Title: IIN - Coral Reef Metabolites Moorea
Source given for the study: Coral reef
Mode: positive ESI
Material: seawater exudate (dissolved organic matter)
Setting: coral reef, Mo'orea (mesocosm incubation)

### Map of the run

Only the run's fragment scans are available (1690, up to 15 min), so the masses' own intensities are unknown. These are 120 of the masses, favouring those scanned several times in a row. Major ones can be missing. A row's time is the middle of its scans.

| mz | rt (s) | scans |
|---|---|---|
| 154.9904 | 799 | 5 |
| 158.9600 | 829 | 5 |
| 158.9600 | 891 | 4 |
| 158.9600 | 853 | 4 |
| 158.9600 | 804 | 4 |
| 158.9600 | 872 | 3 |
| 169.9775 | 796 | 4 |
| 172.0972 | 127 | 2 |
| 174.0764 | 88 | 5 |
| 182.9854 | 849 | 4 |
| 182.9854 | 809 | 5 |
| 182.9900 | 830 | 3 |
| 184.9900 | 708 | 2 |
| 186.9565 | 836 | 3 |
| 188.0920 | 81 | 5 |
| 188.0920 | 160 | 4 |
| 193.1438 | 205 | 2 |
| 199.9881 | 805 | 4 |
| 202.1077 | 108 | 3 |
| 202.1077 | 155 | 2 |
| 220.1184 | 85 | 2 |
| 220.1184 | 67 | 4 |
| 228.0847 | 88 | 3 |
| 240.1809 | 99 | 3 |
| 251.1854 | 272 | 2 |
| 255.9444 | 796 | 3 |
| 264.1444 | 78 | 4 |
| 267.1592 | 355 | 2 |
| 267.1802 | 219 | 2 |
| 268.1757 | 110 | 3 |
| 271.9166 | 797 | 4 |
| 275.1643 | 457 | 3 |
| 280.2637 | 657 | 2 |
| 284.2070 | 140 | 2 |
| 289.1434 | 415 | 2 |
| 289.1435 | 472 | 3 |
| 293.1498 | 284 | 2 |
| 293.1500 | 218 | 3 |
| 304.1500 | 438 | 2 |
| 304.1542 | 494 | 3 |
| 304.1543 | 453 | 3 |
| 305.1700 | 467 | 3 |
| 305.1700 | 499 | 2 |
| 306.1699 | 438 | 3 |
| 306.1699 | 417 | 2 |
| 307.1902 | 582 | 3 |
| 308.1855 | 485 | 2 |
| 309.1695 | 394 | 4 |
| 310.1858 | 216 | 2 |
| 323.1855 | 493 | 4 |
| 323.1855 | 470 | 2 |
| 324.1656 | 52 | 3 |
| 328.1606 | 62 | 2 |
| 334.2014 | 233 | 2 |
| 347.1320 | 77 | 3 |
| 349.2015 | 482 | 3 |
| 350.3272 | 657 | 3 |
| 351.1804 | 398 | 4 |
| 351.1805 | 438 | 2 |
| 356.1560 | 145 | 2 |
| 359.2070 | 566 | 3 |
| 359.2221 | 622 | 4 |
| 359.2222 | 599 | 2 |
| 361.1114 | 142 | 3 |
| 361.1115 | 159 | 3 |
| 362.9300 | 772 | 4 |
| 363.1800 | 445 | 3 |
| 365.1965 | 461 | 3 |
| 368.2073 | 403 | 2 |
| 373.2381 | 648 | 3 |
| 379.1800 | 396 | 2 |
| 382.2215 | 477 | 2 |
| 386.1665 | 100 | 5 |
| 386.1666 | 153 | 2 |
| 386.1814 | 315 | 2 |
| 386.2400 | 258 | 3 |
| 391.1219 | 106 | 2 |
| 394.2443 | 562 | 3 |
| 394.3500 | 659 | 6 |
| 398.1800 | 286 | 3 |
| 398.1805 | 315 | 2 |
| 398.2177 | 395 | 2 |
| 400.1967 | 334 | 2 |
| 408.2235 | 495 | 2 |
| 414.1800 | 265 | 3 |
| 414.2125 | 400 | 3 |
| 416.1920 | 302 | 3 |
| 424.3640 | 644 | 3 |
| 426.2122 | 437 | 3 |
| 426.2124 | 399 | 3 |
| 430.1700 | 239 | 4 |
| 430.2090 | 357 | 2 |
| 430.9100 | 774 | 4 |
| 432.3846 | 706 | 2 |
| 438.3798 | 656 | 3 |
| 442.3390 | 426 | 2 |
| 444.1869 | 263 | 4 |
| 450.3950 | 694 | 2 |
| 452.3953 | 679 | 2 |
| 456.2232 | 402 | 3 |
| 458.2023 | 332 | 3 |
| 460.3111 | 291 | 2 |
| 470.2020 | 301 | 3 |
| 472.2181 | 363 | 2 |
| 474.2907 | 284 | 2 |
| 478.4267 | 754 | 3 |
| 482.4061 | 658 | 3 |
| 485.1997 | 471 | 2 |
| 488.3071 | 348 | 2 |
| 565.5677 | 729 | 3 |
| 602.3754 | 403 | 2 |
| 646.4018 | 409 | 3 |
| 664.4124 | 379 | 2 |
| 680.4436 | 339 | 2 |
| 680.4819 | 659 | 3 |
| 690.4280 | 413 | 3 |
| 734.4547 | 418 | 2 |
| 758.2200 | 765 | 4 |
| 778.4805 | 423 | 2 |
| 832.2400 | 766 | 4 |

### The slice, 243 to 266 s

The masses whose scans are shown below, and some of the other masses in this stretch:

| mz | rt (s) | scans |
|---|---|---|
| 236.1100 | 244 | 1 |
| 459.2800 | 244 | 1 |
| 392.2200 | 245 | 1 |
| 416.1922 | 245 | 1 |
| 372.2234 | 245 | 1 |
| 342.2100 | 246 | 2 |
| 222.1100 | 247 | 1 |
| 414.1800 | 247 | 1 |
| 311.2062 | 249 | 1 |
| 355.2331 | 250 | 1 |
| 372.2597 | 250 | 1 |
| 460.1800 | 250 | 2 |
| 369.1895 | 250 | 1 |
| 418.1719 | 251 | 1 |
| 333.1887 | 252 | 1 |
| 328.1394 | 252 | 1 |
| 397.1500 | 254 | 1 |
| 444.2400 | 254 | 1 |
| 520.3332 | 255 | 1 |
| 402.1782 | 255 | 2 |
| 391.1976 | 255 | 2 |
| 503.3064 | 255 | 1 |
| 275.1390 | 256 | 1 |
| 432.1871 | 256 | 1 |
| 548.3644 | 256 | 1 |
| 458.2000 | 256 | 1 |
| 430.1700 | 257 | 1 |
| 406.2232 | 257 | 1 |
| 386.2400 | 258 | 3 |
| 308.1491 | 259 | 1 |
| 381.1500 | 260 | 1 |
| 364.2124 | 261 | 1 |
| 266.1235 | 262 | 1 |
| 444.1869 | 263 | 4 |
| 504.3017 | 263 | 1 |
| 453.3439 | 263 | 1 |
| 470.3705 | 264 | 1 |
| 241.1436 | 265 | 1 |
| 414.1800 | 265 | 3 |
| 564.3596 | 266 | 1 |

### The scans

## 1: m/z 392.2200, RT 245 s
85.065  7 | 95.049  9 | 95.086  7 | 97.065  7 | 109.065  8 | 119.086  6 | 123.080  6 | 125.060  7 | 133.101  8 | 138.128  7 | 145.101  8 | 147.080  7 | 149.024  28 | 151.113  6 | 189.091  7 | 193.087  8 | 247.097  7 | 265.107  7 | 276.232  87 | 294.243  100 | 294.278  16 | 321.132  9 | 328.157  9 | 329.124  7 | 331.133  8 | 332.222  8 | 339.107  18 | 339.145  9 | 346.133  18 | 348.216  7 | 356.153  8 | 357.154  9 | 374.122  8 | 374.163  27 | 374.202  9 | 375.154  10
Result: Tentative composition C18H35NO6P+.

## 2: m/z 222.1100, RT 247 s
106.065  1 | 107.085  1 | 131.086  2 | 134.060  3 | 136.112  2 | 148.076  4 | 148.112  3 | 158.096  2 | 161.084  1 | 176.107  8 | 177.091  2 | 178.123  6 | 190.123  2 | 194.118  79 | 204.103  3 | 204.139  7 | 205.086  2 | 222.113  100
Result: C12H16NO3+; most likely C12H15NO3 as [M+H]+. No structure assigned.
Peak assignments: 222.113 C12H16NO3+ (precursor); 204.103 C12H14NO2+ (H2O lost); 194.118 C11H16NO2+ (CO lost); 178.123 C11H16NO+ (CO2 lost); 176.107 C11H14NO+ (CH2O2 lost); 148.076 C9H10NO+ (C3H6O2 lost); 134.060 C8H8NO+ (C4H8O2 lost)

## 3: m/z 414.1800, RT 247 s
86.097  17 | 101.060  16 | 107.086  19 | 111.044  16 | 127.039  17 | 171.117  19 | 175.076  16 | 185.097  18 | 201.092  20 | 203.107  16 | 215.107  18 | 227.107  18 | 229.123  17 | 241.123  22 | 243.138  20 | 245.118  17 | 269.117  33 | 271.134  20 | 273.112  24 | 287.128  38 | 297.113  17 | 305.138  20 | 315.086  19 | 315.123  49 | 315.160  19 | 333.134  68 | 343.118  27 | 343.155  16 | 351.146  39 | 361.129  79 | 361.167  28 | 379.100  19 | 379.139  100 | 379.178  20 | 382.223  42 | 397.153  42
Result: Likely metal adduct ion.

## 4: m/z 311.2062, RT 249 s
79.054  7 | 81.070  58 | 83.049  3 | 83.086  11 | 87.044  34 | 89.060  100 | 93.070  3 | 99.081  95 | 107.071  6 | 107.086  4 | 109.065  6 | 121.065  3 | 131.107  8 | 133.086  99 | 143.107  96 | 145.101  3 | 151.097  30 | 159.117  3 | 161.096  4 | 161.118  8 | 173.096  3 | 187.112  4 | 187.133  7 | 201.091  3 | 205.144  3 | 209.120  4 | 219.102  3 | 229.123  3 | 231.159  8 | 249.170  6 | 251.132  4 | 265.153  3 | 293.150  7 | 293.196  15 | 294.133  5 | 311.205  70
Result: C14H31O7+; most likely C14H30O7 as [M+H]+. No structure assigned.
Peak assignments: 311.205 C14H31O7+ (precursor); 293.196 C14H29O6+ (H2O lost); 249.170 C12H25O5+ (C2H6O2 lost); 231.159 C12H23O4+; 161.118 C8H17O3+; 151.097 C6H15O4+; 143.107 C8H15O2+; 133.086 C6H13O3+; 131.107 C7H15O2+; 109.065 C7H9O+; 107.071 C4H11O3+; 99.081 C6H11O+; 89.060 C4H9O2+; 87.044 C4H7O2+; 83.086 C6H11+; 81.070 C6H9+; 79.054 C6H7+

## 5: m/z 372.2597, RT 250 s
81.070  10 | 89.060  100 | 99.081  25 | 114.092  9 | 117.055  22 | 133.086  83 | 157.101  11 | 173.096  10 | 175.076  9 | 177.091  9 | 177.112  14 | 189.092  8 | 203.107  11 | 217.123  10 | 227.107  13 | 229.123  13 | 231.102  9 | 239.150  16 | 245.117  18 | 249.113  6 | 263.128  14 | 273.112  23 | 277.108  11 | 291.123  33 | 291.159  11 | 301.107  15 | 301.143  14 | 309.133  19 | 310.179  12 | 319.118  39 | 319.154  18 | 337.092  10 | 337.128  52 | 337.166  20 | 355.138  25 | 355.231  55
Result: C16H38NO8+; most likely C16H34O8 as [M+NH4]+. No structure assigned.

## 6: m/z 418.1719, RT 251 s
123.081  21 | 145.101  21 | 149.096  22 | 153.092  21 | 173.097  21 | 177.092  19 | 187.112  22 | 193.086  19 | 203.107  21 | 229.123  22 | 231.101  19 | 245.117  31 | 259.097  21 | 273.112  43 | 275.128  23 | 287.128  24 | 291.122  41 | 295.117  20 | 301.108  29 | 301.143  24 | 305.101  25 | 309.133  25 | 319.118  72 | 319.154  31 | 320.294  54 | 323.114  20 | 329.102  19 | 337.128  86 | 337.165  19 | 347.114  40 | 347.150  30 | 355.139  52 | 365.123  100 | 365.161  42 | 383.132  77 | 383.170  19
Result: C18H28NO10+; most likely C18H24O10 as [M+NH4]+. No structure assigned.
Peak assignments: 365.123 C18H21O8+ (2 H2O + NH3 lost); 355.139 C17H23O8+ (CH5NO2 lost); 347.114 C18H19O7+; 337.128 C17H21O7+; 329.102 C18H17O6+; 323.114 C16H19O7+; 319.118 C17H19O6+; 309.133 C16H21O6+; 305.101 C16H17O6+; 301.108 C17H17O5+; 295.117 C15H19O6+; 287.128 C17H19O4+; 275.128 C16H19O4+; 273.112 C16H17O4+; 259.097 C15H15O4+; 245.117 C15H17O3+; 229.123 C15H17O2+; 203.107 C13H15O2+; 193.086 C11H13O3+; 187.112 C13H15O+; 177.092 C11H13O2+; 173.097 C12H13O+; 153.092 C9H13O2+; 149.096 C10H13O+; 145.101 C11H13+; 123.081 C8H11O+

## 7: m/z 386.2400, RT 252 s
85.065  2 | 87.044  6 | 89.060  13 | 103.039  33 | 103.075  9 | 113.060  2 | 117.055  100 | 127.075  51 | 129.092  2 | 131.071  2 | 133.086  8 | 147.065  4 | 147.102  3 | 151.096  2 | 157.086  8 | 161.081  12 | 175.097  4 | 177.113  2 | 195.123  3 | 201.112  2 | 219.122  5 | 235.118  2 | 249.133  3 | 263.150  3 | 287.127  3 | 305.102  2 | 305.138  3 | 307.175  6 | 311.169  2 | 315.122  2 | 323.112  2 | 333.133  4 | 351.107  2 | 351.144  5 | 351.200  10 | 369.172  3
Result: C16H36NO9+; most likely C16H32O9 as [M+NH4]+. No structure assigned.
Peak assignments: 307.175 C14H27O7+; 161.081 C7H13O4+; 157.086 C8H13O3+; 147.065 C6H11O4+; 133.086 C6H13O3+; 127.075 C7H11O2+; 117.055 C5H9O3+; 103.075 C5H11O2+; 103.039 C4H7O3+; 89.060 C4H9O2+; 87.044 C4H7O2+

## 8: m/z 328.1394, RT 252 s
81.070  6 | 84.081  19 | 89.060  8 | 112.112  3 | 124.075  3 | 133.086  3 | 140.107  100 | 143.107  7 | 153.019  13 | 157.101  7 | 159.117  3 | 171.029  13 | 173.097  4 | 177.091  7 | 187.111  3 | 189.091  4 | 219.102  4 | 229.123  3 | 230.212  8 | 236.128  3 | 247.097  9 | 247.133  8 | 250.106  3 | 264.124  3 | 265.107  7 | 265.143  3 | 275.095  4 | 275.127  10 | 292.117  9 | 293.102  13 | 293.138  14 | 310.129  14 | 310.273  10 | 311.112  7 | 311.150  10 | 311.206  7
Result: The ion is C15H22NO7+.
Peak assignments: 311.112 C15H19O7+ (NH3 lost); 310.129 C15H20NO6+ (H2O lost); 293.102 C15H17O6+ (H2O + NH3 lost); 292.117 C15H18NO5+ (2 H2O lost); 265.107 C14H17O5+ (CH5NO2 lost); 247.097 C14H15O4+; 177.091 C11H13O2+; 171.029 C7H7O5+; 157.101 C12H13+; 153.019 C7H5O4+; 143.107 C8H15O2+; 140.107 C8H14NO+; 89.060 C4H9O2+; 84.081 C5H10N+; 81.070 C6H9+

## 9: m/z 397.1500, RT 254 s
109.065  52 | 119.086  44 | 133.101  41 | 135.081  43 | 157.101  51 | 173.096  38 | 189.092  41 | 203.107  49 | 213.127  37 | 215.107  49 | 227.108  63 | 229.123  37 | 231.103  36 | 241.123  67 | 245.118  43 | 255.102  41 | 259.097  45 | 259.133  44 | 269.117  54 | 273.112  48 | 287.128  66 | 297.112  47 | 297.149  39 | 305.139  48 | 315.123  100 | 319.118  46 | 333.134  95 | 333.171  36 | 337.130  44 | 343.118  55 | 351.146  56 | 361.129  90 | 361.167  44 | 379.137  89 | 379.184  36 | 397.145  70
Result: The ion is C19H25O9+.
Peak assignments: 361.129 C19H21O7+ (2 H2O lost); 351.146 C18H23O7+ (CH2O2 lost); 343.118 C19H19O6+ (3 H2O lost); 337.130 C17H21O7+ (C2H4O2 lost); 333.134 C18H21O6+ (CH2O2 + H2O lost); 319.118 C17H19O6+ (C2H6O3 lost); 315.123 C18H19O5+; 305.139 C17H21O5+ (C2H4O4 lost); 297.112 C18H17O4+; 287.128 C17H19O4+; 273.112 C16H17O4+; 269.117 C17H17O3+; 259.133 C16H19O3+; 259.097 C15H15O4+; 255.102 C16H15O3+; 245.118 C15H17O3+; 241.123 C16H17O2+; 229.123 C15H17O2+; 227.108 C15H15O2+; 215.107 C14H15O2+; 213.127 C15H17O+; 203.107 C13H15O2+; 189.092 C12H13O2+; 173.096 C12H13O+; 157.101 C12H13+; 135.081 C9H11O+; 133.101 C10H13+; 119.086 C9H11+; 109.065 C7H9O+

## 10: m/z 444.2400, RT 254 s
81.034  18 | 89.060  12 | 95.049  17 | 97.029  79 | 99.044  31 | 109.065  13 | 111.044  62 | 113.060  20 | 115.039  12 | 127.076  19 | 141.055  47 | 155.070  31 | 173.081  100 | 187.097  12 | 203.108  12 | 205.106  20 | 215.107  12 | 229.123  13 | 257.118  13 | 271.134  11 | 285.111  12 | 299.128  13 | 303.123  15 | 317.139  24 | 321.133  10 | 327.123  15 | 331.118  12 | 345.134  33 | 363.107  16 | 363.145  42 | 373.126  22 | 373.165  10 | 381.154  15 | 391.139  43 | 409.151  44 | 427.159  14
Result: By mass alone: 173.081 C8H13O4+, 155.070 C8H11O3+, 141.055 C7H9O3+, 127.076 C7H11O2+, 115.039 C5H7O3+, 113.060 C6H9O2+, 111.044 C6H7O2+, 109.065 C7H9O+, 99.044 C5H7O2+, 97.029 C5H5O2+, 95.049 C6H7O+, 89.060 C4H9O2+, 81.034 C5H5O+. Candidate ion formulas, none certain: C25H34NO6+ 0.08.

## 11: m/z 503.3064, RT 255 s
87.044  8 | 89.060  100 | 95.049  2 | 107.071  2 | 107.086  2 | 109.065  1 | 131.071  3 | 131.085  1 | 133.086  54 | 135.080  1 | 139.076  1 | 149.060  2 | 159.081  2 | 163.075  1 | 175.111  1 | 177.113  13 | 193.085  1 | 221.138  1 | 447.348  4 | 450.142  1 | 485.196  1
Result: [M+H]+, C22H46O12, C(CO)OCCOCCOCCOCCOCCOCCOCCOCCOCCOCCO, undecaethylene glycol [level 2]. Belongs to Organic oxygen compounds / Organooxygen compounds.
Peak assignments: 221.138 C10H21O5+ (piece *CCOCCOCCOCCOCCO); 177.113 C8H17O4+ (piece *CCOCCOCCOCCO); 133.086 C6H13O3+ (piece *CCOCCOCCO); 131.071 C6H11O3+; 107.071 C4H11O3+ (piece *OCCOCCO); 89.060 C4H9O2+ (piece *CCOCCO); 87.044 C4H7O2+

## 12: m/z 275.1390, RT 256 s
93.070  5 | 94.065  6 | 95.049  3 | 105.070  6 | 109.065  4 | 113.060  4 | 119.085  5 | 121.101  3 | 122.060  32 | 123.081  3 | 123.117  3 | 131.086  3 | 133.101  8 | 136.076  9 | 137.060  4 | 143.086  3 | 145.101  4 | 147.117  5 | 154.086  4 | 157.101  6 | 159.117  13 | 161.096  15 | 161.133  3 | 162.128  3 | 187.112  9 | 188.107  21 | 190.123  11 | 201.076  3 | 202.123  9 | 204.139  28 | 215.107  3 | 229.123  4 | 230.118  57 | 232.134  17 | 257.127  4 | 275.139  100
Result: The ion is C15H19N2O3+.
Peak assignments: 275.139 C15H19N2O3+ (precursor); 232.134 C14H18NO2+ (HNCO lost); 230.118 C14H16NO2+ (CH3NO lost); 215.107 C14H15O2+ (CH4N2O lost); 204.139 C13H18NO+ (C2HNO2 lost); 202.123 C13H16NO+ (C2H3NO2 lost); 190.123 C12H16NO+ (C3H3NO2 lost); 188.107 C12H14NO+ (C3H5NO2 lost); 187.112 C13H15O+ (C2H4N2O2 lost); 162.128 C11H16N+; 161.133 C12H17+; 161.096 C11H13O+; 159.117 C12H15+; 157.101 C12H13+; 154.086 C8H12NO2+; 147.117 C11H15+; 145.101 C11H13+; 143.086 C11H11+; 137.060 C8H9O2+; 136.076 C8H10NO+; 133.101 C10H13+; 131.086 C10H11+; 123.117 C9H15+; 123.081 C8H11O+; 122.060 C7H8NO+; 121.101 C9H13+; 119.085 C9H11+; 113.060 C6H9O2+; 109.065 C7H9O+; 105.070 C8H9+; 95.049 C6H7O+; 94.065 C6H8N+; 93.070 C7H9+

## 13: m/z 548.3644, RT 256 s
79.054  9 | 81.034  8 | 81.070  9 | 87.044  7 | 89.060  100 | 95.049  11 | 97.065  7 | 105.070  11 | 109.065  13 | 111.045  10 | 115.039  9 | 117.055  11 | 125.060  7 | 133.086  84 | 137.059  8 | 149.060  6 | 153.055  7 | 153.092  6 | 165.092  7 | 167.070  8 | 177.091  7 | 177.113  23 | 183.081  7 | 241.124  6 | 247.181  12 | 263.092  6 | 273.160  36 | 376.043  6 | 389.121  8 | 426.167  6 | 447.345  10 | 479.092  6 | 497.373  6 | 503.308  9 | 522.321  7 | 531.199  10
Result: C24H54NO12+; most likely C24H50O12 as [M+NH4]+. No structure assigned. Likely class: Organooxygen compounds. A better scan would help confirm this.
Peak assignments: 503.308 C22H47O12+ (C2H7N lost); 263.092 C14H15O5+; 183.081 C13H11O+; 177.113 C8H17O4+; 177.091 C11H13O2+; 167.070 C9H11O3+; 165.092 C10H13O2+; 153.092 C9H13O2+; 153.055 C8H9O3+; 149.060 C9H9O2+; 137.059 C8H9O2+; 133.086 C6H13O3+; 125.060 C7H9O2+; 117.055 C5H9O3+; 115.039 C5H7O3+; 111.045 C6H7O2+; 109.065 C7H9O+; 105.070 C8H9+; 97.065 C6H9O+; 95.049 C6H7O+; 89.060 C4H9O2+; 87.044 C4H7O2+; 81.070 C6H9+; 81.034 C5H5O+; 79.054 C6H7+
Candidates for C24H50O12 [M+NH4]+, with the chance of each: 0.11 CCOCCOCCOCCOCCOCCOCCOCCOCCOCCOCCOCCO (in silico); 0.89 other

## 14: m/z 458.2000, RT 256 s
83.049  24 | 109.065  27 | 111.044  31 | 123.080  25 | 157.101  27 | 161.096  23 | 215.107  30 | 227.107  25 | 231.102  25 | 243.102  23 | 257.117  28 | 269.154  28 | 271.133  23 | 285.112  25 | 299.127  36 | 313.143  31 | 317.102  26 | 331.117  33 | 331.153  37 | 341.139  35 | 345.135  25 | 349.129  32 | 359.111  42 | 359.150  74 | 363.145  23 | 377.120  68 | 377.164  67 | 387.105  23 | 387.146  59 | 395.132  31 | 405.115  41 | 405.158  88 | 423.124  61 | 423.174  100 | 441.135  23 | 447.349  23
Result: C21H32NO10+; most likely C21H28O10 as [M+NH4]+. No structure assigned.

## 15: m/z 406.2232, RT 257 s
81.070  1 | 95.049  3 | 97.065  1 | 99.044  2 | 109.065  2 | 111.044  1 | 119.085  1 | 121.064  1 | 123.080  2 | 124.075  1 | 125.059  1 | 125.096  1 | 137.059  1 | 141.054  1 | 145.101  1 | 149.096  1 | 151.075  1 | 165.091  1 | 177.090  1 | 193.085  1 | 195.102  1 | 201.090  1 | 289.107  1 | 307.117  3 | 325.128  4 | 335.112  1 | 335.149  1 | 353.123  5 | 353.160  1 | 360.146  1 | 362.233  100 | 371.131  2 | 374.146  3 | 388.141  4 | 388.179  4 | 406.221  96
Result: Tentative composition C22H32NO6+.
Peak assignments: 406.221 C22H32NO6+ (precursor); 362.233 C21H32NO4+ (CO2 lost)

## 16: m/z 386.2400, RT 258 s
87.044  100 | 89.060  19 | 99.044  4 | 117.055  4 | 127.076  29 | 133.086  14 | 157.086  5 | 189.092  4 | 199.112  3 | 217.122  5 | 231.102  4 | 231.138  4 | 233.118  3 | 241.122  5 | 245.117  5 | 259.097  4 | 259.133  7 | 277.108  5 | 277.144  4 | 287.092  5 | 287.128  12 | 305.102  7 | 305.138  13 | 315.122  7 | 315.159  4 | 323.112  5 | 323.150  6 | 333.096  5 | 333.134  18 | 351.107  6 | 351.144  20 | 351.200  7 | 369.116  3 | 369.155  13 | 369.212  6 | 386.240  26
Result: C16H36NO9+; most likely C16H32O9 as [M+NH4]+. No structure assigned.
Peak assignments: 386.240 C16H36NO9+ (precursor); 369.212 C16H33O9+ (NH3 lost); 189.092 C12H13O2+; 157.086 C8H13O3+; 133.086 C6H13O3+; 127.076 C7H11O2+; 117.055 C5H9O3+; 99.044 C5H7O2+; 89.060 C4H9O2+; 87.044 C4H7O2+

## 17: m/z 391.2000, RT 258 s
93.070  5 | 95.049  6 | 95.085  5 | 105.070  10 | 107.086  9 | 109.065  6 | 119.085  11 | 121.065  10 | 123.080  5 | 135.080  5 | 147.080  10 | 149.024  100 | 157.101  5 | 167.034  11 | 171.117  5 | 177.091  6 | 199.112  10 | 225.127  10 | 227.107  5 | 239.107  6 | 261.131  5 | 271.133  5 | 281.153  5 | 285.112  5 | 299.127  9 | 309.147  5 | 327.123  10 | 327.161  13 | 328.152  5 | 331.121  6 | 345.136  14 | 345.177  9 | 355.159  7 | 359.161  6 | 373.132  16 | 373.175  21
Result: By mass alone: 171.117 C13H15+, 157.101 C12H13+, 135.080 C9H11O+, 123.080 C8H11O+, 121.065 C8H9O+, 119.085 C9H11+, 109.065 C7H9O+, 107.086 C8H11+, 105.070 C8H9+, 95.085 C7H11+, 95.049 C6H7O+, 93.070 C7H9+.

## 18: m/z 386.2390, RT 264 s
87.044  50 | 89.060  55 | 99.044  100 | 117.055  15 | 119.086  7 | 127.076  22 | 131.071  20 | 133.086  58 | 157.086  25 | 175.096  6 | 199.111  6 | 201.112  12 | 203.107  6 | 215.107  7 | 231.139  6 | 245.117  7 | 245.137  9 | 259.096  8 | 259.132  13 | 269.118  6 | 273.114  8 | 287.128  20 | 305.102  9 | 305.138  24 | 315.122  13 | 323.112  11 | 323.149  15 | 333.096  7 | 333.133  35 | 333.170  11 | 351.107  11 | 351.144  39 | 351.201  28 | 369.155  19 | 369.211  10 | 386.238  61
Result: C16H36NO9+; most likely C16H32O9 as [M+NH4]+. No structure assigned.
Peak assignments: 386.238 C16H36NO9+ (precursor); 369.211 C16H33O9+ (NH3 lost); 351.201 C16H31O8+ (H2O + NH3 lost); 203.107 C13H15O2+; 201.112 C10H17O4+; 199.111 C14H15O+; 175.096 C8H15O4+; 157.086 C8H13O3+; 133.086 C6H13O3+; 131.071 C6H11O3+; 127.076 C7H11O2+; 119.086 C9H11+; 117.055 C5H9O3+; 99.044 C5H7O2+; 89.060 C4H9O2+; 87.044 C4H7O2+

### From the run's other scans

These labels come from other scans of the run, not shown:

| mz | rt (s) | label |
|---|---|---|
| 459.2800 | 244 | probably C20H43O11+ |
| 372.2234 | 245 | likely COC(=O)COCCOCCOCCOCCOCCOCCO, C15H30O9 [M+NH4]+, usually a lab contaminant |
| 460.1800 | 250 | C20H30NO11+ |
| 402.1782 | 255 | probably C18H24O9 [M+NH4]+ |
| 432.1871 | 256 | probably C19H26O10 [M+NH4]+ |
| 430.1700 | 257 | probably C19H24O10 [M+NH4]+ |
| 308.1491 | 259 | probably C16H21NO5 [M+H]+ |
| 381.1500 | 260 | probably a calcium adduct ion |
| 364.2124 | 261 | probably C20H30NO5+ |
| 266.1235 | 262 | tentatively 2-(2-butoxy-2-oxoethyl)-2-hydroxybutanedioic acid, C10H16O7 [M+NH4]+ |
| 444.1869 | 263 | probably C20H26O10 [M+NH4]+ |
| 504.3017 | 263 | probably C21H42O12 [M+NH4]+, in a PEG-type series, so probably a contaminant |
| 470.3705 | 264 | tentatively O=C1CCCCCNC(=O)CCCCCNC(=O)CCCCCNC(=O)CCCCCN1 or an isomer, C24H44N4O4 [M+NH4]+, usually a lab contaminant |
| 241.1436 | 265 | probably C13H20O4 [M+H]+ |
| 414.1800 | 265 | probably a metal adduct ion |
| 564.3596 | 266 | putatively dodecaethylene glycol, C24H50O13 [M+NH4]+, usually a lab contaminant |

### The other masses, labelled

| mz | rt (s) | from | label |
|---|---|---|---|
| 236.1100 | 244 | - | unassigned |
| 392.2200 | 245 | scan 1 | tentatively C18H35NO6P+ |
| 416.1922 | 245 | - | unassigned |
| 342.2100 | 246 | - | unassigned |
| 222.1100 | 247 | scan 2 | probably C12H15NO3 [M+H]+ |
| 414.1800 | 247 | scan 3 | probably a metal adduct ion |
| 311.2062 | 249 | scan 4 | probably C14H30O7 [M+H]+, in a PEG-type series, so probably a contaminant |
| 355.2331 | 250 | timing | probably [M+H]+ of the molecule that gives 372.2597 (C16H34O8) |
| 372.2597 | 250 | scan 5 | probably C16H34O8 [M+NH4]+ |
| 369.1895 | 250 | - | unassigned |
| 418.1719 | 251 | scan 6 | probably C18H24O10 [M+NH4]+ |
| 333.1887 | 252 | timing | probably [M+Na]+ of the molecule that gives 311.2062 (C14H30O7), in a PEG-type series, so probably a contaminant |
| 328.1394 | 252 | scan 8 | C15H22NO7+ |
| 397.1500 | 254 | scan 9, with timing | probably [M+H-H2O]+ of the molecule that gives 432.1871 (C19H26O10) |
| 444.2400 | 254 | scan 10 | unassigned |
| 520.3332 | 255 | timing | probably [M+NH4]+ of the molecule that gives 503.3064 (putatively undecaethylene glycol), usually a lab contaminant |
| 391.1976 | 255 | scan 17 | unassigned |
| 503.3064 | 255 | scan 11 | putatively undecaethylene glycol, C22H46O12 [M+H]+, usually a lab contaminant |
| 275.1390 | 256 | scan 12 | C15H19N2O3+ |
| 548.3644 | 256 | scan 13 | probably C24H50O12 [M+NH4]+, in a PEG-type series, so probably a contaminant |
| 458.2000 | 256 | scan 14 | probably C21H28O10 [M+NH4]+ |
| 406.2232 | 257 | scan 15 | tentatively C22H32NO6+ |
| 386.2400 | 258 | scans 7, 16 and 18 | probably C16H32O9 [M+NH4]+, in a PEG-type series, so probably a contaminant |
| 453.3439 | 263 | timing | probably [M+H]+ of the molecule that gives 470.3705 (tentatively O=C1CCCCCNC(=O)CCCCCNC(=O)CCCCCNC(=O)CCCCCN1 or an isomer), usually a lab contaminant |

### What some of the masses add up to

- At 249 s, 2 masses probably come from one molecule, C14H30O7, in a PEG-type series, so probably a contaminant: 311.2062 [M+H]+ and 333.1887 [M+Na]+.
- At 250 s, 2 masses probably come from one molecule, C16H34O8: 372.2597 [M+NH4]+ and 355.2331 [M+H]+.
- At 255 s, 2 masses probably come from one molecule, putatively undecaethylene glycol (C22H46O12), usually a lab contaminant: 503.3064 [M+H]+ and 520.3332 [M+NH4]+.
- At 256 s, 2 masses probably come from one molecule, C19H26O10: 432.1871 [M+NH4]+ and 397.1500 [M+H-H2O]+.
- At 264 s, 2 masses probably come from one molecule, tentatively O=C1CCCCCNC(=O)CCCCCNC(=O)CCCCCNC(=O)CCCCCN1 or an isomer (C24H44N4O4), usually a lab contaminant: 470.3705 [M+NH4]+ and 453.3439 [M+H]+.